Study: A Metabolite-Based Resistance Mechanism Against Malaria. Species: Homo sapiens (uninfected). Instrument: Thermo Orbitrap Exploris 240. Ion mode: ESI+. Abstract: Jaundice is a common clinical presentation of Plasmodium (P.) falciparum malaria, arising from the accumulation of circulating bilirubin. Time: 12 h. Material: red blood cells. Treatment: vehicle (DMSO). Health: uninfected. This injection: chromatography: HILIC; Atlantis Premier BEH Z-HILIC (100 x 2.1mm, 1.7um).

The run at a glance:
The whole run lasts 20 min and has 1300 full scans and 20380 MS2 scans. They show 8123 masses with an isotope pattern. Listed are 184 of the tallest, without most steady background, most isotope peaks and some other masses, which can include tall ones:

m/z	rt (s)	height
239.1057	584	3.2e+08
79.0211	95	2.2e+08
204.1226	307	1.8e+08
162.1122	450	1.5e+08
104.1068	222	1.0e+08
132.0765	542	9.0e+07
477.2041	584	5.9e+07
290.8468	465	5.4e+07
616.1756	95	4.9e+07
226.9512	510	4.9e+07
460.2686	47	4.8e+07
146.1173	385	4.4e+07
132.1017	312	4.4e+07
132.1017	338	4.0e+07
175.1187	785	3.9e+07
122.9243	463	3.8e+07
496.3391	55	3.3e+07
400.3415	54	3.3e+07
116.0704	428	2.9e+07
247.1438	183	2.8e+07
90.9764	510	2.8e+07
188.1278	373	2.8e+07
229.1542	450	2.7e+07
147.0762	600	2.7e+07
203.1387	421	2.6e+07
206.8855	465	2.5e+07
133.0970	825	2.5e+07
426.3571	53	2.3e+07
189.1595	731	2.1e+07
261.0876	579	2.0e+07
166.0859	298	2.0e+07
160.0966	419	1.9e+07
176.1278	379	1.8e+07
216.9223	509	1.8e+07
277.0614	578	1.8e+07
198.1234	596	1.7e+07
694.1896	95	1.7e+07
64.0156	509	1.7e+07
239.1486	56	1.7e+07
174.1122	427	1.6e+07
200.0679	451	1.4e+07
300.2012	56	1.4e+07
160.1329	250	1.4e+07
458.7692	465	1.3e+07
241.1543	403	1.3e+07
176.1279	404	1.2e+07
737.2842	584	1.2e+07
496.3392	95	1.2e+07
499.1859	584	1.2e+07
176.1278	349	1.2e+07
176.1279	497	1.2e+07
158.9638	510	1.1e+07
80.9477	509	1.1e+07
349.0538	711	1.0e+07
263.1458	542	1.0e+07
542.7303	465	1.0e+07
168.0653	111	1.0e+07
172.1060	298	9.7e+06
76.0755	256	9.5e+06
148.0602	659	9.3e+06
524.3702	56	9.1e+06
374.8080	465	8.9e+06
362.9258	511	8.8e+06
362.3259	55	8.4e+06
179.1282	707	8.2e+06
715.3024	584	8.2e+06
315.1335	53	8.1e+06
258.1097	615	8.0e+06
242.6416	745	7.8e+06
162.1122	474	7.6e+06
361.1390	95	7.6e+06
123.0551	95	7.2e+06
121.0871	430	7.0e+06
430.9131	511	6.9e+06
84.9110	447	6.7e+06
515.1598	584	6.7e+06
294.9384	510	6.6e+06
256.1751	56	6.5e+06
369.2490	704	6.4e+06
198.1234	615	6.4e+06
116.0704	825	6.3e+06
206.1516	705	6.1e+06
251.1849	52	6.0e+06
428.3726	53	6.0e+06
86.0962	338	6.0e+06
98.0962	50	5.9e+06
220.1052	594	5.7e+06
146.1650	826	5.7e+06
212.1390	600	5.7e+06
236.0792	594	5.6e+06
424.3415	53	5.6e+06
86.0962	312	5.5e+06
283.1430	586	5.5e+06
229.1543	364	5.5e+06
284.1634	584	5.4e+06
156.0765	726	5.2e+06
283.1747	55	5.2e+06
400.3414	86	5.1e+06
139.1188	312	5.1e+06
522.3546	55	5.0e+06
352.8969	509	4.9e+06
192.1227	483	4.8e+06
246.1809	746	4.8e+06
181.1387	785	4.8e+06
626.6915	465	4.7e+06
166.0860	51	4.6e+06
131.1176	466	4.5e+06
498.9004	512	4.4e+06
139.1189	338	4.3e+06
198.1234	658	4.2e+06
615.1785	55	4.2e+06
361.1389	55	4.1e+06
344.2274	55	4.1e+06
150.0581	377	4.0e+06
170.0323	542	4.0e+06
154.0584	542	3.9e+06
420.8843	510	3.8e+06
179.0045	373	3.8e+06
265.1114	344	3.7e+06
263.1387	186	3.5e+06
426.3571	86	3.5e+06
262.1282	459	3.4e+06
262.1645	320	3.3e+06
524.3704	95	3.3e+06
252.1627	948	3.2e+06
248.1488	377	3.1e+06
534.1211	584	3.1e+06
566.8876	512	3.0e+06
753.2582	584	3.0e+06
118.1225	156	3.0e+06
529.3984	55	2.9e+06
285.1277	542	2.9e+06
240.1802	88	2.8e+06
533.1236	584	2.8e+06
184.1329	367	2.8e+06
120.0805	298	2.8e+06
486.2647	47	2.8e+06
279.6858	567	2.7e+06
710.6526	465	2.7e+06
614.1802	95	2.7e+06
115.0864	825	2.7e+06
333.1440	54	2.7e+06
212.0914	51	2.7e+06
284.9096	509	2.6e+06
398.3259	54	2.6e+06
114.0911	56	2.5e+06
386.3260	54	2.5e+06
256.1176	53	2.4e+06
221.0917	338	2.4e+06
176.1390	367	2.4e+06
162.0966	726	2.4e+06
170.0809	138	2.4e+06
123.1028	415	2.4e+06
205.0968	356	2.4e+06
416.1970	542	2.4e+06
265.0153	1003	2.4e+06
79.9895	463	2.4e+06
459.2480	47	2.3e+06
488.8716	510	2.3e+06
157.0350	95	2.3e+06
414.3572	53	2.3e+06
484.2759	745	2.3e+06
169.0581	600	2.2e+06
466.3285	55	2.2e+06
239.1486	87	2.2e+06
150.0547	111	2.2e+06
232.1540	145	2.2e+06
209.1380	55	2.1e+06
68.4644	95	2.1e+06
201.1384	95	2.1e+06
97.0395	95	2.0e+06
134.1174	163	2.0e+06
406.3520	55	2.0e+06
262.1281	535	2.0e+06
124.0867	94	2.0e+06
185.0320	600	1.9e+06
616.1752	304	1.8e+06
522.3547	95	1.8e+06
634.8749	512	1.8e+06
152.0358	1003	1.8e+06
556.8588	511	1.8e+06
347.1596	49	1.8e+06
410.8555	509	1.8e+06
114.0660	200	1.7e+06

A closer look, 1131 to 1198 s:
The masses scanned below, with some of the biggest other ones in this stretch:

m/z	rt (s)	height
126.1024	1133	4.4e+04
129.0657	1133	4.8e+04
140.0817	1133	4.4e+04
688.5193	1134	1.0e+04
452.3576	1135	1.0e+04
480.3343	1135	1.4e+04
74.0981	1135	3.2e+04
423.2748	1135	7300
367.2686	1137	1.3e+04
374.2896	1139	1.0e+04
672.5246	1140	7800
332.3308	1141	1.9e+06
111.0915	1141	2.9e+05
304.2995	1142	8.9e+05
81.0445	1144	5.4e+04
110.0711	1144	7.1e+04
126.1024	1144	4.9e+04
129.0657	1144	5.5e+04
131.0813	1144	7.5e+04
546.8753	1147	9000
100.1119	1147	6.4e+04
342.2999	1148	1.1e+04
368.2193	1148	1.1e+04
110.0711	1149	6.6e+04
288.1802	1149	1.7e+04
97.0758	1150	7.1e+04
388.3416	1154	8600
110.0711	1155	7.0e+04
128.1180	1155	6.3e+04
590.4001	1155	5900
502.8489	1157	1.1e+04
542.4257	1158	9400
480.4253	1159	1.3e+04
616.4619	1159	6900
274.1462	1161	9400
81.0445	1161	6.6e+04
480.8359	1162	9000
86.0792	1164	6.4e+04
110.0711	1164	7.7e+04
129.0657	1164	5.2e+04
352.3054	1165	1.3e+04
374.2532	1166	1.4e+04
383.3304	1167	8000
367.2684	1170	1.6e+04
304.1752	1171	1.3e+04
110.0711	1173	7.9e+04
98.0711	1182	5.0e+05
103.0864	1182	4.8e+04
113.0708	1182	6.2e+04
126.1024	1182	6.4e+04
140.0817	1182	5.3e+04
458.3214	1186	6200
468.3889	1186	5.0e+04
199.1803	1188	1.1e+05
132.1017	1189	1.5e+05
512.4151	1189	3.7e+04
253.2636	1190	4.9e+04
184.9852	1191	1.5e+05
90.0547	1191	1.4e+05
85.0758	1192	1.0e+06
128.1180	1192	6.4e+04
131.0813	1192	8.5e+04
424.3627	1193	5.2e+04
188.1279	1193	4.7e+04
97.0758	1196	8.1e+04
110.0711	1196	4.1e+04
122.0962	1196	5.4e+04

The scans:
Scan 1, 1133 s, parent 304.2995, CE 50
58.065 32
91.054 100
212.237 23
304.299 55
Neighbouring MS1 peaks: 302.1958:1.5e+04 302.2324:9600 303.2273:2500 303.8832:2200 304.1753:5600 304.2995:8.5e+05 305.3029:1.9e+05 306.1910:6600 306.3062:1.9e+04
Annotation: The ion is C21H38N+. Confidence 1.00.
Annotated peaks:
  58.065 C3H8N+
  91.054 C7H7+
  212.237 C14H30N+ loss of C7H8
  304.299 C21H38N+ (precursor)

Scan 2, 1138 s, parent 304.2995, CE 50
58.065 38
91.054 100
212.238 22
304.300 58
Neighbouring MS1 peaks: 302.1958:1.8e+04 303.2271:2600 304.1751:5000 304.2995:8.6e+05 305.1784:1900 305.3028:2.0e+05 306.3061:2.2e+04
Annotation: Benzododecinium, CCCCCCCCCCCC[N+](C)(C)Cc1ccccc1 or a close isomer (C21H38N, [M]+). Confidence 0.97.
Annotated peaks:
  58.065 C3H8N+
  91.054 C7H7+
  212.238 C14H30N+ loss of C7H8
  304.300 C21H38N+ (precursor)

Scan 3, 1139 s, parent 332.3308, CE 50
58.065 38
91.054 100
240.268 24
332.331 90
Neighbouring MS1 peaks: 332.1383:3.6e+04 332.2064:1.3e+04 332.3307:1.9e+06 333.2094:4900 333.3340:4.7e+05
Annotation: The ion is C23H42N+. Confidence 1.00.
Annotated peaks:
  58.065 C3H8N+
  91.054 C7H7+
  240.268 C16H34N+ loss of C7H8
  332.331 C23H42N+ (precursor)

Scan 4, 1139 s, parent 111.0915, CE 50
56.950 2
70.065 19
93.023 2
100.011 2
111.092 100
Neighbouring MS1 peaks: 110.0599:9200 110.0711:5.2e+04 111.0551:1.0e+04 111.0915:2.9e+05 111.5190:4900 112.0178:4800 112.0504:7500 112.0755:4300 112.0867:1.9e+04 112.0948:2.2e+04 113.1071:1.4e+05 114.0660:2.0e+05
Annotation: The ion is C6H11N2+. Confidence 0.99.
Annotated peaks:
  70.065 C4H8N+ loss of C2H3N
  111.092 C6H11N2+ (precursor)

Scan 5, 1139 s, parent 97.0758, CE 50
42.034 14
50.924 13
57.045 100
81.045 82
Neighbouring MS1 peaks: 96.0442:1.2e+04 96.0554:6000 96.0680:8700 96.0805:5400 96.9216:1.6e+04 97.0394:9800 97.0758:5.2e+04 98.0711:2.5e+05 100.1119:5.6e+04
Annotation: The ion is C5H9N2+. Confidence 0.99.
Possible structures for C5H8N2 [M+H]+ (probability):
  3,5-Dimethylpyrazole, Cc1cc(C)[nH]n1 (7%)
  1,2-Dimethylimidazole, Cc1nccn1C (5%)
  none of these (88%)
Annotated peaks:
  42.034 C2H4N+ loss of C3H5N
  57.045 C2H5N2+ loss of C3H4
  81.045 C4H5N2+ loss of CH4

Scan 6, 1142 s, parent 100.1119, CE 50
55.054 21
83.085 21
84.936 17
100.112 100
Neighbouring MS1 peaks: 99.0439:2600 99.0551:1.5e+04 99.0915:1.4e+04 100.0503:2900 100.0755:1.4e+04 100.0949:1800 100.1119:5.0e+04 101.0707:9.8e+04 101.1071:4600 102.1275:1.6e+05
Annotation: The ion is C6H14N+. Confidence 1.00.
Annotated peaks:
  55.054 C4H7+ loss of C2H7N
  83.085 C6H11+ loss of NH3
  100.112 C6H14N+ (precursor)

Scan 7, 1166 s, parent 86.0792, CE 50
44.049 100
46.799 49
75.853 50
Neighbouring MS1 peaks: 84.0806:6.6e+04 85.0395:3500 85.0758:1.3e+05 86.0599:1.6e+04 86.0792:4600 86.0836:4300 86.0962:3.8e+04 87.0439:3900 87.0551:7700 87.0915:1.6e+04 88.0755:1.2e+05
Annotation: Ion C4H9N2+, likely [M+H]+ of C4H8N2; structure open. What was isolated is the M+1 isotope of that ion. Confidence 0.84. The spectrum may be mixed.

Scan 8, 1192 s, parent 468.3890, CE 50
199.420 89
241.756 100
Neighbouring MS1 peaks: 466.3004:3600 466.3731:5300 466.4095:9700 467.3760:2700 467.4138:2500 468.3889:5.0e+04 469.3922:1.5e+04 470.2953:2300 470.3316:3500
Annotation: Best ion formula, uncertain: C24H54NO7+. This scan alone may not settle the call. Some main peaks are unassigned, so the spectrum may be mixed.

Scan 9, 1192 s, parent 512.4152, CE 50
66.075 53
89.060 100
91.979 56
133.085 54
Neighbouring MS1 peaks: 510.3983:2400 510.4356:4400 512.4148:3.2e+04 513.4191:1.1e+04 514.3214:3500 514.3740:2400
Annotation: [M+NH4]+ of C26H54O8; a weak lead is Dodecylheptaglycol, CCCCCCCCCCCCOCCOCCOCCOCCOCCOCCOCCO or something close to it. Confidence 0.51.
Possible structures for C26H54O8 [M+NH4]+ (probability):
  Dodecylheptaglycol, CCCCCCCCCCCCOCCOCCOCCOCCOCCOCCOCCO (40%)
  CCCCCCOCCOCCOCCOCCOCCOCCOCCOCCCCCC (11%)
  CCCCCCCOCCOCCOCCOCCOCCOCCOCCOCCCCC (7%)
  none of these (42%)
Annotated peaks:
  89.060 C4H9O2+
  133.085 C6H13O3+

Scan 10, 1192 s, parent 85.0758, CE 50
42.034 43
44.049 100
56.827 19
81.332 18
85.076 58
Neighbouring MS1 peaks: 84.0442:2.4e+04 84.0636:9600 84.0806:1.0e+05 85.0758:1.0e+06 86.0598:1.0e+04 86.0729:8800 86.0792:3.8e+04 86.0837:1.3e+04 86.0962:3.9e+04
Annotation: The ion is C4H9N2+. Confidence 0.98.
Annotated peaks:
  42.034 C2H4N+ loss of C2H5N
  44.049 C2H6N+ loss of C2H3N
  85.076 C4H9N2+ (precursor)

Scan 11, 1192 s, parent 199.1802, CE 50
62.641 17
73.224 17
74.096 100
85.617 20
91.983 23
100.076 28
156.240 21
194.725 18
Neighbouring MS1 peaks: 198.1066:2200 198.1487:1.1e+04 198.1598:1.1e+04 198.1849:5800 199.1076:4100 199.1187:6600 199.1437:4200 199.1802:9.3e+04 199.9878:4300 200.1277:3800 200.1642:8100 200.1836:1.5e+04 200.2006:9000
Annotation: Ion C11H23N2O+, likely [M+H]+ of C11H22N2O; structure open. Confidence 0.86.
Possible structures for C11H22N2O [M+H]+ (probability):
  3-cyclohexyl-1,1-diethylurea, CCN(CC)C(=O)NC1CCCCC1 (38%)
  none of these (62%)
Annotated peaks:
  74.096 C4H12N+ loss of C7H11NO
  100.076 C5H10NO+ loss of C6H13N

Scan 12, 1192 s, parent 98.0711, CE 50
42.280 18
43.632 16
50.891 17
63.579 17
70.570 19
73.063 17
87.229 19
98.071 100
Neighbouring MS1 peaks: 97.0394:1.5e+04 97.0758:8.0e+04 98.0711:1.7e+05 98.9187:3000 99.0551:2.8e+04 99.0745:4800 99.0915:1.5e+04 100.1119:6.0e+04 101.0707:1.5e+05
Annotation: The ion is C4H8N3+. This scan alone may not settle the call.

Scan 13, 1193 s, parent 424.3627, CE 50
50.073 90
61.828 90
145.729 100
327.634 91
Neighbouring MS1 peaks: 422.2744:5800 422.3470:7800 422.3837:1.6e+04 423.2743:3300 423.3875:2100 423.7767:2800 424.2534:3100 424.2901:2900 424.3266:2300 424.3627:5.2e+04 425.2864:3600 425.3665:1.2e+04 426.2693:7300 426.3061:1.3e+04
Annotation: Best ion formula, uncertain: C22H50NO6+. This scan alone may not settle the call. Some main peaks are unassigned, so the spectrum may be mixed.

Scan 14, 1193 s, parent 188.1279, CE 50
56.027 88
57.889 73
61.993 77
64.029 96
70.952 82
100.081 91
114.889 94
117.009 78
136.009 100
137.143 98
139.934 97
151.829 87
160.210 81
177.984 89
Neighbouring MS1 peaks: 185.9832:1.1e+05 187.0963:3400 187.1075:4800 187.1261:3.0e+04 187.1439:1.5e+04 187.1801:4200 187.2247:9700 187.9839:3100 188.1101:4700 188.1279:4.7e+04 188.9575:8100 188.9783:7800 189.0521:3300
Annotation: The ion is C9H18NO3+. This scan alone may not settle the call. Some main peaks are unassigned, so the spectrum may be mixed.

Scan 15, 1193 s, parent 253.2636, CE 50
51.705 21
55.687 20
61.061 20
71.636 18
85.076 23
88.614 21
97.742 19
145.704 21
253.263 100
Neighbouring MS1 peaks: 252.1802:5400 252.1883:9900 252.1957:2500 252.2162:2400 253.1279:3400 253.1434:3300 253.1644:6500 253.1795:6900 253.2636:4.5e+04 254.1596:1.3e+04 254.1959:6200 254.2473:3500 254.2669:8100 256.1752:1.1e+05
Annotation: Best ion formula, uncertain: C16H33N2+. This scan alone may not settle the call. Some main peaks are unassigned, so the spectrum may be mixed.

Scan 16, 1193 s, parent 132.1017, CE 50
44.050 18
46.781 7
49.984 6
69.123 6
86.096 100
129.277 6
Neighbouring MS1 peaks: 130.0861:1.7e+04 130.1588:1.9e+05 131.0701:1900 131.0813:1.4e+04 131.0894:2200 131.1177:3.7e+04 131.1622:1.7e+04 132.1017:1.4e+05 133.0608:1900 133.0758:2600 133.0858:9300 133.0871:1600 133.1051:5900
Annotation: Ion C6H14NO2+, likely [M+H]+ of C6H13NO2; structure open. Confidence 0.87.
Annotated peaks:
  44.050 C2H6N+ loss of C4H8O2
  86.096 C5H12N+ loss of CH2O2

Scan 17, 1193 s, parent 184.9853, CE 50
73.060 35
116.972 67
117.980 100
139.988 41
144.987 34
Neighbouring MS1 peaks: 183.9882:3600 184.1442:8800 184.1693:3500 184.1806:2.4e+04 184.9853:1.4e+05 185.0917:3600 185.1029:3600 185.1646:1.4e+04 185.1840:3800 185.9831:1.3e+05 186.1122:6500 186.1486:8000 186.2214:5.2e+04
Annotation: Likely inorganic or metal-containing ion. Confidence 0.65.

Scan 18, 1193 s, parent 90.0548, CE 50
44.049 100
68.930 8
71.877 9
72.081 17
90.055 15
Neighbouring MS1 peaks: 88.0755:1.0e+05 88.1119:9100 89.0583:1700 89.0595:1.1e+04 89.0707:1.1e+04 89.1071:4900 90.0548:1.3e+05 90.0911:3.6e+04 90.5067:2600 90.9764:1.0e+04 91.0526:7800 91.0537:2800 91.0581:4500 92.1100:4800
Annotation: Ion C3H8NO2+, likely [M+H]+ of C3H7NO2; structure open. Confidence 0.83.
Possible structures for C3H7NO2 [M+H]+ (probability):
  Sarcosine, CNCC(=O)O (34%)
  none of these (66%)
Annotated peaks:
  44.049 C2H6N+ loss of CH2O2
  90.055 C3H8NO2+ (precursor)

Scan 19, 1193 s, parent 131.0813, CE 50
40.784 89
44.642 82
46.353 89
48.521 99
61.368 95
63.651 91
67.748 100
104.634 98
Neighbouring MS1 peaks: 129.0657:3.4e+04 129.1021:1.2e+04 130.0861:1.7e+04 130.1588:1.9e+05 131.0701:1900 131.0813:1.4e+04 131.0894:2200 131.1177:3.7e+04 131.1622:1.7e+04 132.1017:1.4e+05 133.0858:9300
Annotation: The ion is C5H11N2O2+. This scan alone may not settle the call. Some main peaks are unassigned, so the spectrum may be mixed. The spectrum may be mixed.

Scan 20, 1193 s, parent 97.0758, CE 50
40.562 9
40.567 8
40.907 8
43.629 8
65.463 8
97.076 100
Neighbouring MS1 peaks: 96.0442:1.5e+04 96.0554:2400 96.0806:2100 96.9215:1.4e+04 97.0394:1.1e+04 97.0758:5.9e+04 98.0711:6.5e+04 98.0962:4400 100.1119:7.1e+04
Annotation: Best ion formula, uncertain: C5H9N2+. This scan alone may not settle the call.

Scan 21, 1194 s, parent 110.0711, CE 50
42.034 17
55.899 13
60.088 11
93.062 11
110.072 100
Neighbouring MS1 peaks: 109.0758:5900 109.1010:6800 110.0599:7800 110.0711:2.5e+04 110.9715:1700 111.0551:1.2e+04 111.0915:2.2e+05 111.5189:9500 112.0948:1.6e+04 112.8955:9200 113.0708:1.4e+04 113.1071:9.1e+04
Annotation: Ion C5H8N3+, likely [M+H]+ of C5H7N3; structure open.

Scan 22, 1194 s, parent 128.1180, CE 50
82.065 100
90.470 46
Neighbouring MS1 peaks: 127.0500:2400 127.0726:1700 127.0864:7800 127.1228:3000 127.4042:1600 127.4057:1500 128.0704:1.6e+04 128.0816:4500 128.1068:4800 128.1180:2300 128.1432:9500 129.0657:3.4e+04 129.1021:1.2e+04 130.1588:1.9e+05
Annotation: The ion is C6H14N3+. This scan alone may not settle the call. Confidence 0.96. The spectrum may be mixed.
Annotated peaks:
  82.065 C5H8N+ loss of CH6N2

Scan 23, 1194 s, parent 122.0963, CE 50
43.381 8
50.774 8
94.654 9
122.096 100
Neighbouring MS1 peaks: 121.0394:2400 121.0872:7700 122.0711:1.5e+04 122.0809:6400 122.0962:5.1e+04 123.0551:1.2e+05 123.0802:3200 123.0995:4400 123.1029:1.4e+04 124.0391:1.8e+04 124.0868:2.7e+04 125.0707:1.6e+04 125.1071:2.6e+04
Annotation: Best ion formula, uncertain: C8H12N+. Another ion of the same compound would help confirm this.

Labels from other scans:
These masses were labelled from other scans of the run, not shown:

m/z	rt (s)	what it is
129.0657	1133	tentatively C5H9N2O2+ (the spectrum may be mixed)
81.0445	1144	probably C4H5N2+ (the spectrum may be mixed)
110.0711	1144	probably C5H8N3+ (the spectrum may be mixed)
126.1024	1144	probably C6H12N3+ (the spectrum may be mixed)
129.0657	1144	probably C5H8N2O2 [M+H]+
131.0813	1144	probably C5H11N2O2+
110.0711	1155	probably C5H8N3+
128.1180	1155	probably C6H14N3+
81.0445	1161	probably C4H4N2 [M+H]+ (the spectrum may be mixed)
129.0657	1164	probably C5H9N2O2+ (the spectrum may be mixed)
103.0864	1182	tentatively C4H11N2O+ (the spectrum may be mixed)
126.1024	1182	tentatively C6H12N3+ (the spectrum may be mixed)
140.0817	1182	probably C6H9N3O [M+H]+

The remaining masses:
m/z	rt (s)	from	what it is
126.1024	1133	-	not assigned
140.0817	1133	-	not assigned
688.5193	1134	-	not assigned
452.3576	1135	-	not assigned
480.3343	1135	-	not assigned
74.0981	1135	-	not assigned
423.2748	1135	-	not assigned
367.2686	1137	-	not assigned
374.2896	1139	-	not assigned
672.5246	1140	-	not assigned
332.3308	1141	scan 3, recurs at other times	C23H42N+ (perhaps background, or a peak's tail)
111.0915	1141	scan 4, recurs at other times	C6H11N2+ (perhaps background, or a peak's tail)
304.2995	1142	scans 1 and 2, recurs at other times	Benzododecinium or an isomer, C21H38N [M]+, usually a lab contaminant (perhaps background, or a peak's tail)
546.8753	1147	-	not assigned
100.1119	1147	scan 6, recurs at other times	C6H14N+ (perhaps background, or a peak's tail)
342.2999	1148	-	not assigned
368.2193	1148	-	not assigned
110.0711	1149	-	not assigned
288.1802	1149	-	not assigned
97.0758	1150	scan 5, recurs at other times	C5H9N2+ (perhaps background, or a peak's tail)
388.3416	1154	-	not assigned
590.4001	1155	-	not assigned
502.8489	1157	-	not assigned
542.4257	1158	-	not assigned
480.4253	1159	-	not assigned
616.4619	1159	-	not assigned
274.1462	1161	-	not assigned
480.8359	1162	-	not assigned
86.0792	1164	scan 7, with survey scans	probably an isotope peak of 85.0758
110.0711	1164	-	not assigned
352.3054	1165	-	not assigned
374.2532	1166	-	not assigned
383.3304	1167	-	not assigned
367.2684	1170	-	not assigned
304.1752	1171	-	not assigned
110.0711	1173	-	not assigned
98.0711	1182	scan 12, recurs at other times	probably C4H8N3+ (perhaps background, or a peak's tail)
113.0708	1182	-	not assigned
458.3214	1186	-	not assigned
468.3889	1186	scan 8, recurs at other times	tentatively C24H54NO7+ (the spectrum may be mixed) (perhaps background, or a peak's tail)
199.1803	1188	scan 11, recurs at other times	probably C11H22N2O [M+H]+ (perhaps background, or a peak's tail)
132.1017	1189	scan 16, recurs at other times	probably C6H13NO2 [M+H]+ (perhaps background, or a peak's tail)
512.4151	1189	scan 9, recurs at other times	tentatively Dodecylheptaglycol or an isomer, C26H54O8 [M+NH4]+, usually a lab contaminant (perhaps background, or a peak's tail)
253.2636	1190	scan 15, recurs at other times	tentatively C16H33N2+ (the spectrum may be mixed) (perhaps background, or a peak's tail)
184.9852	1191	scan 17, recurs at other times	probably an inorganic or metal-containing ion (perhaps background, or a peak's tail)
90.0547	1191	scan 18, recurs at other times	probably C3H7NO2 [M+H]+ (perhaps background, or a peak's tail)
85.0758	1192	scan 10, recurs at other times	C4H9N2+ (perhaps background, or a peak's tail)
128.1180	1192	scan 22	probably C6H14N3+ (the spectrum may be mixed)
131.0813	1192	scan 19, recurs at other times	probably C5H11N2O2+ (the spectrum may be mixed) (perhaps background, or a peak's tail)
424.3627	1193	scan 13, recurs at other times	tentatively C22H50NO6+ (the spectrum may be mixed) (perhaps background, or a peak's tail)
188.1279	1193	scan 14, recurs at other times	probably C9H18NO3+ (the spectrum may be mixed) (perhaps background, or a peak's tail)
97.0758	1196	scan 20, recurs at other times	tentatively C5H9N2+ (perhaps background, or a peak's tail)
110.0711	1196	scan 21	probably C5H7N3 [M+H]+
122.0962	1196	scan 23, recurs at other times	tentatively C8H12N+ (perhaps background, or a peak's tail)